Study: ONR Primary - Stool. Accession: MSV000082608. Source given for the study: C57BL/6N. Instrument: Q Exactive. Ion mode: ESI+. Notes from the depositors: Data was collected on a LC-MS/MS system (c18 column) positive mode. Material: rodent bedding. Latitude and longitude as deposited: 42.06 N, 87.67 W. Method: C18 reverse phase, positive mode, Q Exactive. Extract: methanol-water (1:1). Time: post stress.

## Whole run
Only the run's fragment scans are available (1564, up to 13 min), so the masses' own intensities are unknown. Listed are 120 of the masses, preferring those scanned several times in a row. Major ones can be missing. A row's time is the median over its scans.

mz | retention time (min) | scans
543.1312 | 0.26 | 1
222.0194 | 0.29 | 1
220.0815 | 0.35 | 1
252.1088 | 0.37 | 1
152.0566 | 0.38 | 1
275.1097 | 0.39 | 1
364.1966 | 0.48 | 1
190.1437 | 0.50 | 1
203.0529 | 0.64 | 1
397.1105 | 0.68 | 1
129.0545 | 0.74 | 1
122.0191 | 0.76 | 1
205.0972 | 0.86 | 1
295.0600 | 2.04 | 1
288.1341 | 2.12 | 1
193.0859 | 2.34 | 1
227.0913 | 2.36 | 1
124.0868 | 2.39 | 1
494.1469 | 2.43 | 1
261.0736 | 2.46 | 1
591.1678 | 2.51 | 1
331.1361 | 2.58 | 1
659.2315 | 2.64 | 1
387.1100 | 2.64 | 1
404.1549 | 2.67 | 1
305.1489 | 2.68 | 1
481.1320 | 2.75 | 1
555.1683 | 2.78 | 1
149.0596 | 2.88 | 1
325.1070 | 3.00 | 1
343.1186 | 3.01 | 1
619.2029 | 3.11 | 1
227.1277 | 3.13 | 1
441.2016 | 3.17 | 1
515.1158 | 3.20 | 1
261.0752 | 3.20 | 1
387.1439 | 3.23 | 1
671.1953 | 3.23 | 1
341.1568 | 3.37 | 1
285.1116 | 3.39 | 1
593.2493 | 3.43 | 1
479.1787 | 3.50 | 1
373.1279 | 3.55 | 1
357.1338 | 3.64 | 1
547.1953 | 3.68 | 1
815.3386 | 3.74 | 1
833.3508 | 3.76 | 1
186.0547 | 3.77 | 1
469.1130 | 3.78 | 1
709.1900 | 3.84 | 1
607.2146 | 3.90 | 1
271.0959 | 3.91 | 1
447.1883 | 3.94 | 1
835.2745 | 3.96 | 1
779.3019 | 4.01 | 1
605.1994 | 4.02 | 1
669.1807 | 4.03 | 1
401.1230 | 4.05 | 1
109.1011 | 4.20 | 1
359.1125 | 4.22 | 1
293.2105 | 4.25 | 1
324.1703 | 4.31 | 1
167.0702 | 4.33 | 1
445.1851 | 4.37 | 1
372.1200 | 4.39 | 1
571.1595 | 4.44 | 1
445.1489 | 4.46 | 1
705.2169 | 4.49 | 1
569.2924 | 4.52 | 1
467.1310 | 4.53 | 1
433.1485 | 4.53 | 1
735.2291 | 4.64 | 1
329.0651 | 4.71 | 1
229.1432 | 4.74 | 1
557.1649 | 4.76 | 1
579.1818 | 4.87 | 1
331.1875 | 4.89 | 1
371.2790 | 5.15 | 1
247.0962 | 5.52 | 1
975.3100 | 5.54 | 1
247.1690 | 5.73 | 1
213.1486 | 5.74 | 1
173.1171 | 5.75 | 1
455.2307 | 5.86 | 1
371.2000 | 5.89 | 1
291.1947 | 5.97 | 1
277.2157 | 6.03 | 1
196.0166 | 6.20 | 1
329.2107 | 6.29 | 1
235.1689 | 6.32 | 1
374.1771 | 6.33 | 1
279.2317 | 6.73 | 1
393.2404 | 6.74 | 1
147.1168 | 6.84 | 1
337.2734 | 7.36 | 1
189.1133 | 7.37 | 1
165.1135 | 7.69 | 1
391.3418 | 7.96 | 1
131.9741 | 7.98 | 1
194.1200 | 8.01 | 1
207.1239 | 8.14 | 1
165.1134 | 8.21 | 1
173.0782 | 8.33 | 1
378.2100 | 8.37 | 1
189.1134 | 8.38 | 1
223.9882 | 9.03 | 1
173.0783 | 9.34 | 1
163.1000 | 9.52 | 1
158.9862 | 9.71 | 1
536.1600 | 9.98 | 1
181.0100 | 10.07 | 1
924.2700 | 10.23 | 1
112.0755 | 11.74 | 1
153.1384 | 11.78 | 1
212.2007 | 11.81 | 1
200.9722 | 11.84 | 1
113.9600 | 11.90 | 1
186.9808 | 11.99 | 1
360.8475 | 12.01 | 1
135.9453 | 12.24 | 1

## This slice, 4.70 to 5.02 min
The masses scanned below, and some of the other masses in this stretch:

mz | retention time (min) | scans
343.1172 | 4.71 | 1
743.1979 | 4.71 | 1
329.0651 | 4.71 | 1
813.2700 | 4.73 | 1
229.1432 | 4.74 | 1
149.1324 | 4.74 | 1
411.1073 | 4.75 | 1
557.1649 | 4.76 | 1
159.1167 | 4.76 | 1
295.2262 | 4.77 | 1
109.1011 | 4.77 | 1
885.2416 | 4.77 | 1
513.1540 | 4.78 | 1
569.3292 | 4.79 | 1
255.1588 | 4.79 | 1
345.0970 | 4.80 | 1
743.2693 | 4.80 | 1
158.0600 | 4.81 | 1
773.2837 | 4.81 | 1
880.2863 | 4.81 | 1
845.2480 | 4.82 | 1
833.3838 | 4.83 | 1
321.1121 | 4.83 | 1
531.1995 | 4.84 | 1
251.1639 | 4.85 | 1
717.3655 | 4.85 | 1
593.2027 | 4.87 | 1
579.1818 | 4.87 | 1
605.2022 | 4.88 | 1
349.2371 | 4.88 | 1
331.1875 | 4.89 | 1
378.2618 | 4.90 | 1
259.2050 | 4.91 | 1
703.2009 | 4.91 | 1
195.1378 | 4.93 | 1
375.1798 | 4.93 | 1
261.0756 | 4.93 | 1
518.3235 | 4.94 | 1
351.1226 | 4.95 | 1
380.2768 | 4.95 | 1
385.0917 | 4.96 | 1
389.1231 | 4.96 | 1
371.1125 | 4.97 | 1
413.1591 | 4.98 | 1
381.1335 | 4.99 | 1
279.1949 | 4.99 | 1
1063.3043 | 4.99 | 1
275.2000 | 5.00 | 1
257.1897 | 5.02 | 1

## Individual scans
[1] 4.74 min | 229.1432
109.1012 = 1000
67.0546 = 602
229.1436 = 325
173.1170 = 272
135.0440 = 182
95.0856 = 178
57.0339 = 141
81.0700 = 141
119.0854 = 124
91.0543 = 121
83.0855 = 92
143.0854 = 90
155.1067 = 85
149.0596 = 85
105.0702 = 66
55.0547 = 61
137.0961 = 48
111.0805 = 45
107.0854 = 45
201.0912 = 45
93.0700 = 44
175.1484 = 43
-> Ion C12H21O4+, likely [M+H]+ of C12H20O4; structure open. Confidence 0.93.
Peak formulas, by exact mass: 55.0547 C4H7+; 57.0339 C3H5O+; 67.0546 C5H7+; 81.0700 C6H9+; 83.0855 C6H11+; 91.0543 C7H7+; 93.0700 C7H9+; 95.0856 C7H11+; 105.0702 C8H9+; 107.0854 C8H11+; 109.1012 C8H13+; 111.0805 C7H11O+; 119.0854 C9H11+; 137.0961 C9H13O+ (C3H8O3 lost); 143.0854 C11H11+; 149.0596 C9H9O2+; 155.1067 C9H15O2+ (C3H6O2 lost); 173.1170 C9H17O3+ (C3H4O lost); 229.1436 C12H21O4+ precursor

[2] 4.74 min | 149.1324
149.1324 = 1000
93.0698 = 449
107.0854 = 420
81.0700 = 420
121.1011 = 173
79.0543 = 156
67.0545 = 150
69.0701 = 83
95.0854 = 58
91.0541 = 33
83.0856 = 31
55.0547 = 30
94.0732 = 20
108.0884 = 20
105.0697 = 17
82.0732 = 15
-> The ion is C11H17+. Confidence 1.00.
Peak formulas, by exact mass: 55.0547 C4H7+ (C7H10 lost); 67.0545 C5H7+ (C6H10 lost); 69.0701 C5H9+ (C6H8 lost); 79.0543 C6H7+ (C5H10 lost); 81.0700 C6H9+ (C5H8 lost); 83.0856 C6H11+ (C5H6 lost); 91.0541 C7H7+ (C4H10 lost); 93.0698 C7H9+ (C4H8 lost); 95.0854 C7H11+ (C4H6 lost); 107.0854 C8H11+ (C3H6 lost); 121.1011 C9H13+ (C2H4 lost); 149.1324 C11H17+ precursor

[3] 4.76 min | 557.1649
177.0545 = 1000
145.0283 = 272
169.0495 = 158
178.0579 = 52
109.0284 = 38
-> The ion is C28H29O12+. Confidence 0.91. Class: Cinnamic acids and derivatives.
Peak formulas, by exact mass: 145.0283 C9H5O2+; 169.0495 C8H9O4+; 177.0545 C10H9O3+

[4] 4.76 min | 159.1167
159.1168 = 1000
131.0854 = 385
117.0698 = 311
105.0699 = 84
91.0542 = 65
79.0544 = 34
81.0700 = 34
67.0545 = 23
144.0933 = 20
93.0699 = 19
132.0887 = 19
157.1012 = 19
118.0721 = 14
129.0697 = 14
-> The ion is C12H15+. Confidence 1.00.
Peak formulas, by exact mass: 67.0545 C5H7+ (C7H8 lost); 79.0544 C6H7+ (C6H8 lost); 81.0700 C6H9+ (C6H6 lost); 91.0542 C7H7+ (C5H8 lost); 93.0699 C7H9+ (C5H6 lost); 105.0699 C8H9+ (C4H6 lost); 117.0698 C9H9+ (C3H6 lost); 131.0854 C10H11+ (C2H4 lost); 159.1168 C12H15+ precursor

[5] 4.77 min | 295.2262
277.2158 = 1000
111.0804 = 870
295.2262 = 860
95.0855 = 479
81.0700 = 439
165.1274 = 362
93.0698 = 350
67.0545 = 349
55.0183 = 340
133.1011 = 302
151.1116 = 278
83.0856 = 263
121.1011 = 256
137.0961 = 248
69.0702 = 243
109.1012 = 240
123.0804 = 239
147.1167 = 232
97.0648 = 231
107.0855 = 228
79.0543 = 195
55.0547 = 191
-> The ion is C18H31O3+. Confidence 1.00.
Peak formulas, by exact mass: 55.0183 C3H3O+; 55.0547 C4H7+; 67.0545 C5H7+; 69.0702 C5H9+; 79.0543 C6H7+; 81.0700 C6H9+; 83.0856 C6H11+; 93.0698 C7H9+; 95.0855 C7H11+; 97.0648 C6H9O+; 107.0855 C8H11+; 109.1012 C8H13+; 111.0804 C7H11O+; 121.1011 C9H13+; 123.0804 C8H11O+; 133.1011 C10H13+; 137.0961 C9H13O+; 147.1167 C11H15+; 151.1116 C10H15O+; 165.1274 C11H17O+; 277.2158 C18H29O2+ (H2O lost); 295.2262 C18H31O3+ precursor

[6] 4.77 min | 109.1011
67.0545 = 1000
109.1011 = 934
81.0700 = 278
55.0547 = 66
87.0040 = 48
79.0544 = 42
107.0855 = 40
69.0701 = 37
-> The ion is C8H13+. Confidence 1.00.
Peak formulas, by exact mass: 55.0547 C4H7+ (C4H6 lost); 67.0545 C5H7+ (C3H6 lost); 79.0544 C6H7+ (C2H6 lost); 81.0700 C6H9+ (C2H4 lost); 109.1011 C8H13+ precursor

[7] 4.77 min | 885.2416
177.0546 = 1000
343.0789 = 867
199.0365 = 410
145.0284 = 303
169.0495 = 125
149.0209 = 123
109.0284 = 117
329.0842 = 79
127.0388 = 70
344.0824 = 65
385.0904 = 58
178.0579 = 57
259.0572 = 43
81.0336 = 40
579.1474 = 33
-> Tentatively COc1cc(C=CC(=O)OCC2OC(COC(C)=O)(OC3OC(COC(C)=O)C(O)C(OC(C)=O)C3OC(C)=O)C(OC(=O)C=Cc3ccc(O)c(OC)c3)C2O)ccc1O or a related isomer (C40H46O21, [M+Na]+). Confidence 0.53. Class: Carboxylic acids and derivatives.
Peak formulas, by exact mass: 109.0284 C6H5O2+; 127.0388 C6H7O3+; 145.0284 C9H5O2+; 149.0209 C6H6NaO3+; 169.0495 C8H9O4+; 177.0546 C10H9O3+; 199.0365 C10H8NaO3+; 259.0572 C12H12NaO5+; 329.0842 C12H18NaO9+; 343.0789 C16H16NaO7+

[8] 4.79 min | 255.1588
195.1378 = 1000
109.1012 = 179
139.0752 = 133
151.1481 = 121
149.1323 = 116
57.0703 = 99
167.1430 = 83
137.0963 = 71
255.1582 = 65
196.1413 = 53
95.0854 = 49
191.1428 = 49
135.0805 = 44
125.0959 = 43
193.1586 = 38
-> The ion is C14H23O4+. Confidence 0.99.
Peak formulas, by exact mass: 57.0703 C4H9+; 95.0854 C7H11+; 109.1012 C8H13+; 125.0959 C8H13O+; 135.0805 C9H11O+; 137.0963 C9H13O+; 139.0752 C8H11O2+; 149.1323 C11H17+; 151.1481 C11H19+; 167.1430 C11H19O+ (C3H4O3 lost); 191.1428 C13H19O+ (CH2O2 + H2O lost); 195.1378 C12H19O2+ (C2H4O2 lost); 255.1582 C14H23O4+ precursor

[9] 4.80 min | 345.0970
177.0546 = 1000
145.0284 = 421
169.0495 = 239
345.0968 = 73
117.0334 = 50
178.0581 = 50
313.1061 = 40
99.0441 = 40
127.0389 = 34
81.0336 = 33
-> Best ion formula, uncertain: C18H17O7+. Confidence 0.57.
Peak formulas, by exact mass: 117.0334 C8H5O+; 145.0284 C9H5O2+; 169.0495 C8H9O4+; 177.0546 C10H9O3+; 345.0968 C18H17O7+ precursor
Ranked candidates for C18H16O7 [M+H]+: COc1cc(C=CC(=O)Oc2ccc(C(=O)O)cc2OC)ccc1O, p=0.24; COC(=O)c1ccc(OC(=O)C=Cc2ccc(O)c(OC)c2)c(O)c1, p=0.12; not listed, p=0.64

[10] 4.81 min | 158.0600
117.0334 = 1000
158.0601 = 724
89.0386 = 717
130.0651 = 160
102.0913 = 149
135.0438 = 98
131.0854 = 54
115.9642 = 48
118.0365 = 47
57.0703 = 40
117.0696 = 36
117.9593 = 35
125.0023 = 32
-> The ion is C10H8NO+. Confidence 0.98.
Peak formulas, by exact mass: 89.0386 C7H5+ (C3H3NO lost); 117.0334 C8H5O+ (C2H3N lost); 130.0651 C9H8N+ (CO lost); 158.0601 C10H8NO+ precursor

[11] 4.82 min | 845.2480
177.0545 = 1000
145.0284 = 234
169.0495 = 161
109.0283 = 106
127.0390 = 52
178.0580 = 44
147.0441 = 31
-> Appears at about the same time as scan 7, and the two masses fit one molecule, C40H46O21, as [M+Na]+ there and [M+H-H2O]+ here. The ion is then C40H45O20+.
Peak formulas, by exact mass: 109.0283 C6H5O2+; 127.0390 C6H7O3+; 145.0284 C9H5O2+; 169.0495 C8H9O4+; 177.0545 C10H9O3+

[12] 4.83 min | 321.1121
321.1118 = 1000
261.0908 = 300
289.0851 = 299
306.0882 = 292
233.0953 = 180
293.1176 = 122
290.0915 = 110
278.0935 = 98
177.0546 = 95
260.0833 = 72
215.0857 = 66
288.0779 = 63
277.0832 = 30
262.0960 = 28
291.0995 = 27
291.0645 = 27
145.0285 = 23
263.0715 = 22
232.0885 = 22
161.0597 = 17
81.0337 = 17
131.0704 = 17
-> The ion is C20H17O4+. Confidence 1.00.
Peak formulas, by exact mass: 81.0337 C5H5O+; 145.0285 C9H5O2+; 161.0597 C10H9O2+; 177.0546 C10H9O3+; 215.0857 C17H11+; 233.0953 C17H13O+ (C3H4O3 lost); 260.0833 C18H12O2+•; 261.0908 C18H13O2+ (C2H4O2 lost); 278.0935 C18H14O3+•; 288.0779 C19H12O3+•; 289.0851 C19H13O3+ (CH4O lost); 291.0645 C18H11O4+ (C2H6 lost); 293.1176 C19H17O3+ (CO lost); 306.0882 C19H14O4+•; 321.1118 C20H17O4+ precursor

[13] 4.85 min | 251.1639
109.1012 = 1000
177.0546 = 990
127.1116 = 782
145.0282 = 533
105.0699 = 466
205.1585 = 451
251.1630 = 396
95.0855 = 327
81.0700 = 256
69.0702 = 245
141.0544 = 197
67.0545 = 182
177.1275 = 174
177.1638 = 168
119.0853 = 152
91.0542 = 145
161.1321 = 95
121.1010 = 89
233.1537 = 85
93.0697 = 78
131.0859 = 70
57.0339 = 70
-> The ion is C15H23O3+. Confidence 1.00.
Peak formulas, by exact mass: 57.0339 C3H5O+; 67.0545 C5H7+; 69.0702 C5H9+; 81.0700 C6H9+; 91.0542 C7H7+; 93.0697 C7H9+; 95.0855 C7H11+; 105.0699 C8H9+; 109.1012 C8H13+; 119.0853 C9H11+; 121.1010 C9H13+; 127.1116 C8H15O+; 131.0859 C10H11+; 141.0544 C7H9O3+; 161.1321 C12H17+ (C3H6O3 lost); 177.1275 C12H17O+ (C3H6O2 lost); 177.1638 C13H21+ (C2H2O3 lost); 205.1585 C14H21O+ (CH2O2 lost); 233.1537 C15H21O2+ (H2O lost); 251.1630 C15H23O3+ precursor

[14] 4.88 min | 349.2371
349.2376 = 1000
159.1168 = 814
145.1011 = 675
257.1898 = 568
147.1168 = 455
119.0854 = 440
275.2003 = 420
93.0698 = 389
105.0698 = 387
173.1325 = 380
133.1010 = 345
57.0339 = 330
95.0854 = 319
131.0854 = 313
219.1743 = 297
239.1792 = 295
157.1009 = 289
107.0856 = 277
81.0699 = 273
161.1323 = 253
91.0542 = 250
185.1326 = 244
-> The ion is C21H33O4+. Confidence 1.00.
Peak formulas, by exact mass: 57.0339 C3H5O+; 81.0699 C6H9+; 91.0542 C7H7+; 93.0698 C7H9+; 95.0854 C7H11+; 105.0698 C8H9+; 107.0856 C8H11+; 119.0854 C9H11+; 131.0854 C10H11+; 133.1010 C10H13+; 145.1011 C11H13+; 147.1168 C11H15+; 157.1009 C12H13+; 159.1168 C12H15+; 161.1323 C12H17+; 173.1325 C13H17+; 185.1326 C14H17+; 219.1743 C15H23O+; 239.1792 C18H23+; 257.1898 C18H25O+ (C3H8O3 lost); 275.2003 C18H27O2+ (C3H6O2 lost); 349.2376 C21H33O4+ precursor

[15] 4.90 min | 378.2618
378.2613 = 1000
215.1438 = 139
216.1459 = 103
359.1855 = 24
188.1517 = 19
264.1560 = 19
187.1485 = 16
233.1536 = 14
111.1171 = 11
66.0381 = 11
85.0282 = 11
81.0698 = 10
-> Best ion formula, uncertain: C20H37NNaO4+. Another ion of the same compound would help confirm this.

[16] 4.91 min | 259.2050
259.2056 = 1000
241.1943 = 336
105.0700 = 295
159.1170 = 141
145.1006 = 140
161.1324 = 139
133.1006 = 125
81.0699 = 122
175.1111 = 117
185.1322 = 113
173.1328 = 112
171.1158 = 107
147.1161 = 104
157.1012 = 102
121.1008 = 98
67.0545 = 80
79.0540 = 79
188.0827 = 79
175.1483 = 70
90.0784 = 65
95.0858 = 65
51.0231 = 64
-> The ion is C18H27O+. Confidence 1.00. Class: Fatty Acyls.
Peak formulas, by exact mass: 51.0231 C4H3+; 67.0545 C5H7+; 79.0540 C6H7+; 81.0699 C6H9+; 95.0858 C7H11+; 105.0700 C8H9+; 121.1008 C9H13+; 133.1006 C10H13+; 145.1006 C11H13+; 147.1161 C11H15+; 157.1012 C12H13+; 159.1170 C12H15+; 161.1324 C12H17+ (C6H10O lost); 171.1158 C13H15+ (C5H12O lost); 173.1328 C13H17+ (C5H10O lost); 175.1111 C12H15O+ (C6H12 lost); 175.1483 C13H19+ (C5H8O lost); 185.1322 C14H17+ (C4H10O lost); 241.1943 C18H25+ (H2O lost); 259.2056 C18H27O+ precursor

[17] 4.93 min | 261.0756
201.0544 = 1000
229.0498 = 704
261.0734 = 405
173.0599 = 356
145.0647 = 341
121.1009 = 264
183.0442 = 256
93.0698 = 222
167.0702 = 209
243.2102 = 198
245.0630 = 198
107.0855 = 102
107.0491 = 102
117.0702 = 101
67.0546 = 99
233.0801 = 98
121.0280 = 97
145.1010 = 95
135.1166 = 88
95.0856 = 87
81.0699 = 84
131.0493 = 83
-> The ion is C14H13O5+. Confidence 0.97.
Peak formulas, by exact mass: 67.0546 C5H7+; 81.0699 C6H9+; 93.0698 C7H9+; 107.0491 C7H7O+; 117.0702 C9H9+; 121.0280 C7H5O2+; 131.0493 C9H7O+; 145.0647 C10H9O+; 145.1010 C11H13+; 173.0599 C11H9O2+ (C3H4O3 lost); 183.0442 C12H7O2+ (C2H6O3 lost); 201.0544 C12H9O3+ (C2H4O2 lost); 229.0498 C13H9O4+ (CH4O lost); 233.0801 C13H13O4+ (CO lost); 261.0734 C14H13O5+ precursor

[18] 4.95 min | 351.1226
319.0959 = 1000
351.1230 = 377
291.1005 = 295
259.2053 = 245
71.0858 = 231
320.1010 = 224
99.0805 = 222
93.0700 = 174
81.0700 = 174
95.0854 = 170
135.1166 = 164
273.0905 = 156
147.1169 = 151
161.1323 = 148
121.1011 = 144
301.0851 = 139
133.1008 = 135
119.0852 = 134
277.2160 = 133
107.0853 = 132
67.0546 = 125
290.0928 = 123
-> Best ion formula, uncertain: C21H19O5+. Confidence 0.71.
Peak formulas, by exact mass: 67.0546 C5H7+; 71.0858 C5H11+; 81.0700 C6H9+; 93.0700 C7H9+; 95.0854 C7H11+; 99.0805 C6H11O+; 107.0853 C8H11+; 119.0852 C9H11+; 121.1011 C9H13+; 133.1008 C10H13+; 273.0905 C19H13O2+ (C2H6O3 lost); 290.0928 C19H14O3+•; 291.1005 C19H15O3+ (C2H4O2 lost); 301.0851 C20H13O3+; 319.0959 C20H15O4+ (CH4O lost); 351.1230 C21H19O5+ precursor

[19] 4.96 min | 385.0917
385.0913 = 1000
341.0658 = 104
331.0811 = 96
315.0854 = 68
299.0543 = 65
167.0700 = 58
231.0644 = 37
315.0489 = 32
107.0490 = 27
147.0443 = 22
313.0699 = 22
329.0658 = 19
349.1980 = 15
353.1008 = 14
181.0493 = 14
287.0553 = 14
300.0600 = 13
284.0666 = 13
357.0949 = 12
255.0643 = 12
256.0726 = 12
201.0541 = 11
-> Best ion formula, uncertain: C20H17O8+. Confidence 0.77.
Peak formulas, by exact mass: 107.0490 C7H7O+; 147.0443 C9H7O2+; 167.0700 C9H11O3+; 181.0493 C9H9O4+; 201.0541 C12H9O3+; 231.0644 C13H11O4+; 255.0643 C15H11O4+; 256.0726 C15H12O4+•; 287.0553 C15H11O6+ (C5H6O2 lost); 299.0543 C16H11O6+ (C4H6O2 lost); 313.0699 C17H13O6+ (C3H4O2 lost); 315.0489 C16H11O7+ (C4H6O lost); 315.0854 C17H15O6+ (C3H2O2 lost); 329.0658 C17H13O7+ (C3H4O lost); 331.0811 C17H15O7+ (C3H2O lost); 341.0658 C18H13O7+ (C2H4O lost); 385.0913 C20H17O8+ precursor
Ranked candidates for C20H16O8 [M+H]+: COc1cc(O)c2c(=O)c3c(OC)cc4c(c3oc2c1OC)C1C=COC1O4, p=0.11; not listed, p=0.89

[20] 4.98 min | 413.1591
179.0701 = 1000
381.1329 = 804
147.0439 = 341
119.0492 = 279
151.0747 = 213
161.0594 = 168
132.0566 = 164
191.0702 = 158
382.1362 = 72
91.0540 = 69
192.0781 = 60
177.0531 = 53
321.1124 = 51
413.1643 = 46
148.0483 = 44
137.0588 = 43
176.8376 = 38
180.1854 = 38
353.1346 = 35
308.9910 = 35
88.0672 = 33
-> Best ion formula, uncertain: C23H25O7+. Confidence 0.88.
Peak formulas, by exact mass: 91.0540 C7H7+; 119.0492 C8H7O+; 132.0566 C9H8O+•; 137.0588 C8H9O2+; 147.0439 C9H7O2+; 151.0747 C9H11O2+; 161.0594 C10H9O2+; 179.0701 C10H11O3+; 191.0702 C11H11O3+; 321.1124 C20H17O4+ (C3H8O3 lost); 381.1329 C22H21O6+ (CH4O lost)

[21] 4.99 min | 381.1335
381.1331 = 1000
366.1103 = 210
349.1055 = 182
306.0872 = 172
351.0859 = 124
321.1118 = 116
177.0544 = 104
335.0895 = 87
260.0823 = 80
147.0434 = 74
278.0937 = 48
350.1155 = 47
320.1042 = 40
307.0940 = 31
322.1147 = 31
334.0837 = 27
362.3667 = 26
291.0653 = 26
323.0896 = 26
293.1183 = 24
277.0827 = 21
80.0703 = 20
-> The ion is C22H21O6+. Confidence 0.96.
Peak formulas, by exact mass: 147.0434 C9H7O2+; 177.0544 C10H9O3+; 260.0823 C18H12O2+•; 278.0937 C18H14O3+•; 291.0653 C18H11O4+ (C4H10O2 lost); 320.1042 C20H16O4+•; 321.1118 C20H17O4+ (C2H4O2 lost); 334.0837 C20H14O5+•; 350.1155 C21H18O5+•; 351.0859 C20H15O6+ (C2H6 lost); 366.1103 C21H18O6+•; 381.1331 C22H21O6+ precursor

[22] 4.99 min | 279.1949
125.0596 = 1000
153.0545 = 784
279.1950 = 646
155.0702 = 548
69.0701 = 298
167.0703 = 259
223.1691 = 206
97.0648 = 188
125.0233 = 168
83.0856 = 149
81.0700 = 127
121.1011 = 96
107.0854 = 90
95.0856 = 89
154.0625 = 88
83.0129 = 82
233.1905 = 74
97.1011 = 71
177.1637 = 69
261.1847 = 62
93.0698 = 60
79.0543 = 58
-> The ion is C17H27O3+. Confidence 0.99.
Peak formulas, by exact mass: 69.0701 C5H9+; 79.0543 C6H7+; 81.0700 C6H9+; 83.0129 C4H3O2+; 83.0856 C6H11+; 93.0698 C7H9+; 95.0856 C7H11+; 97.0648 C6H9O+; 97.1011 C7H13+; 107.0854 C8H11+; 121.1011 C9H13+; 125.0233 C6H5O3+; 125.0596 C7H9O2+; 153.0545 C8H9O3+; 155.0702 C8H11O3+; 167.0703 C9H11O3+; 177.1637 C13H21+; 223.1691 C14H23O2+ (C3H4O lost); 233.1905 C16H25O+ (CH2O2 lost); 261.1847 C17H25O2+ (H2O lost); 279.1950 C17H27O3+ precursor

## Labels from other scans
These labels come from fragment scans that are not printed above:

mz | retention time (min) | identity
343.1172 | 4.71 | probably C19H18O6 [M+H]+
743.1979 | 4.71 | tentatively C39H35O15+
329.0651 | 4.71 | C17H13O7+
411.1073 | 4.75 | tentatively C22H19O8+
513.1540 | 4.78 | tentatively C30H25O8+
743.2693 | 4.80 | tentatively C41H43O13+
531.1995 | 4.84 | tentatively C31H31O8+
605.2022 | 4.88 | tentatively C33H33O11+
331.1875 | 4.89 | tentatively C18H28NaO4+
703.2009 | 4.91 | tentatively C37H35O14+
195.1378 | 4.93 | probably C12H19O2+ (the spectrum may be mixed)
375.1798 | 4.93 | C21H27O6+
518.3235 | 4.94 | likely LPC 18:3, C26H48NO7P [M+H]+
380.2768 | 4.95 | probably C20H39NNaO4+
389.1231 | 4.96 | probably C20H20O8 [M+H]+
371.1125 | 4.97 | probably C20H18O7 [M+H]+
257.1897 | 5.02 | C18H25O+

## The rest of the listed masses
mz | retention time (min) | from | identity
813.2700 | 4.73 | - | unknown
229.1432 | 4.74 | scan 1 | probably C12H20O4 [M+H]+
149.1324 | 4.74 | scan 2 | C11H17+
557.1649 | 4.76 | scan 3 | C28H29O12+
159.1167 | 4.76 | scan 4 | C12H15+
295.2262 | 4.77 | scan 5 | C18H31O3+
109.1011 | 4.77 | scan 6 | C8H13+
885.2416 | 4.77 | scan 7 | tentatively COc1cc(C=CC(=O)OCC2OC(COC(C)=O)(OC3OC(COC(C)=O)C(O)C(OC(C)=O)C3OC(C)=O)C(OC(=O)C=Cc3ccc(O)c(OC)c3)C2O)ccc1O or an isomer, C40H46O21 [M+Na]+
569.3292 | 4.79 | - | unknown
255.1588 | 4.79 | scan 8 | C14H23O4+
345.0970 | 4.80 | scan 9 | tentatively C18H17O7+
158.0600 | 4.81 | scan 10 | C10H8NO+
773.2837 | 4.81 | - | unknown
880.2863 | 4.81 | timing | probably [M+NH4]+ of the molecule that gives 885.2416 (C40H46O21)
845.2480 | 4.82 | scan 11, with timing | probably [M+H-H2O]+ of the molecule that gives 885.2416 (C40H46O21)
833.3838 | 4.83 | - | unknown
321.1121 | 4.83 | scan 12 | C20H17O4+
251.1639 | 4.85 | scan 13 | C15H23O3+
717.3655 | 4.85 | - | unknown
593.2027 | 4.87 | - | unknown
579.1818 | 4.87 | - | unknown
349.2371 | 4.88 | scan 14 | C21H33O4+
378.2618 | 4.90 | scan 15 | tentatively C20H37NNaO4+
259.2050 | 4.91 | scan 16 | C18H27O+
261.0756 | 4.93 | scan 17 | C14H13O5+
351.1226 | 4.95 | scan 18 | tentatively C21H19O5+
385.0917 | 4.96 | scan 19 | tentatively C20H17O8+
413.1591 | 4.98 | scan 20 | tentatively C23H25O7+
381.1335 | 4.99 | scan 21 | C22H21O6+
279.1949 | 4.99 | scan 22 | C17H27O3+
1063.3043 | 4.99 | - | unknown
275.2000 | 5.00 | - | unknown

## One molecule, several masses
- At 4.77 min, 3 masses probably come from one molecule, tentatively COc1cc(C=CC(=O)OCC2OC(COC(C)=O)(OC3OC(COC(C)=O)C(O)C(OC(C)=O)C3OC(C)=O)C(OC(=O)C=Cc3ccc(O)c(OC)c3)C2O)ccc1O or an isomer (C40H46O21): 885.2416 [M+Na]+, 880.2863 [M+NH4]+ and 845.2480 [M+H-H2O]+.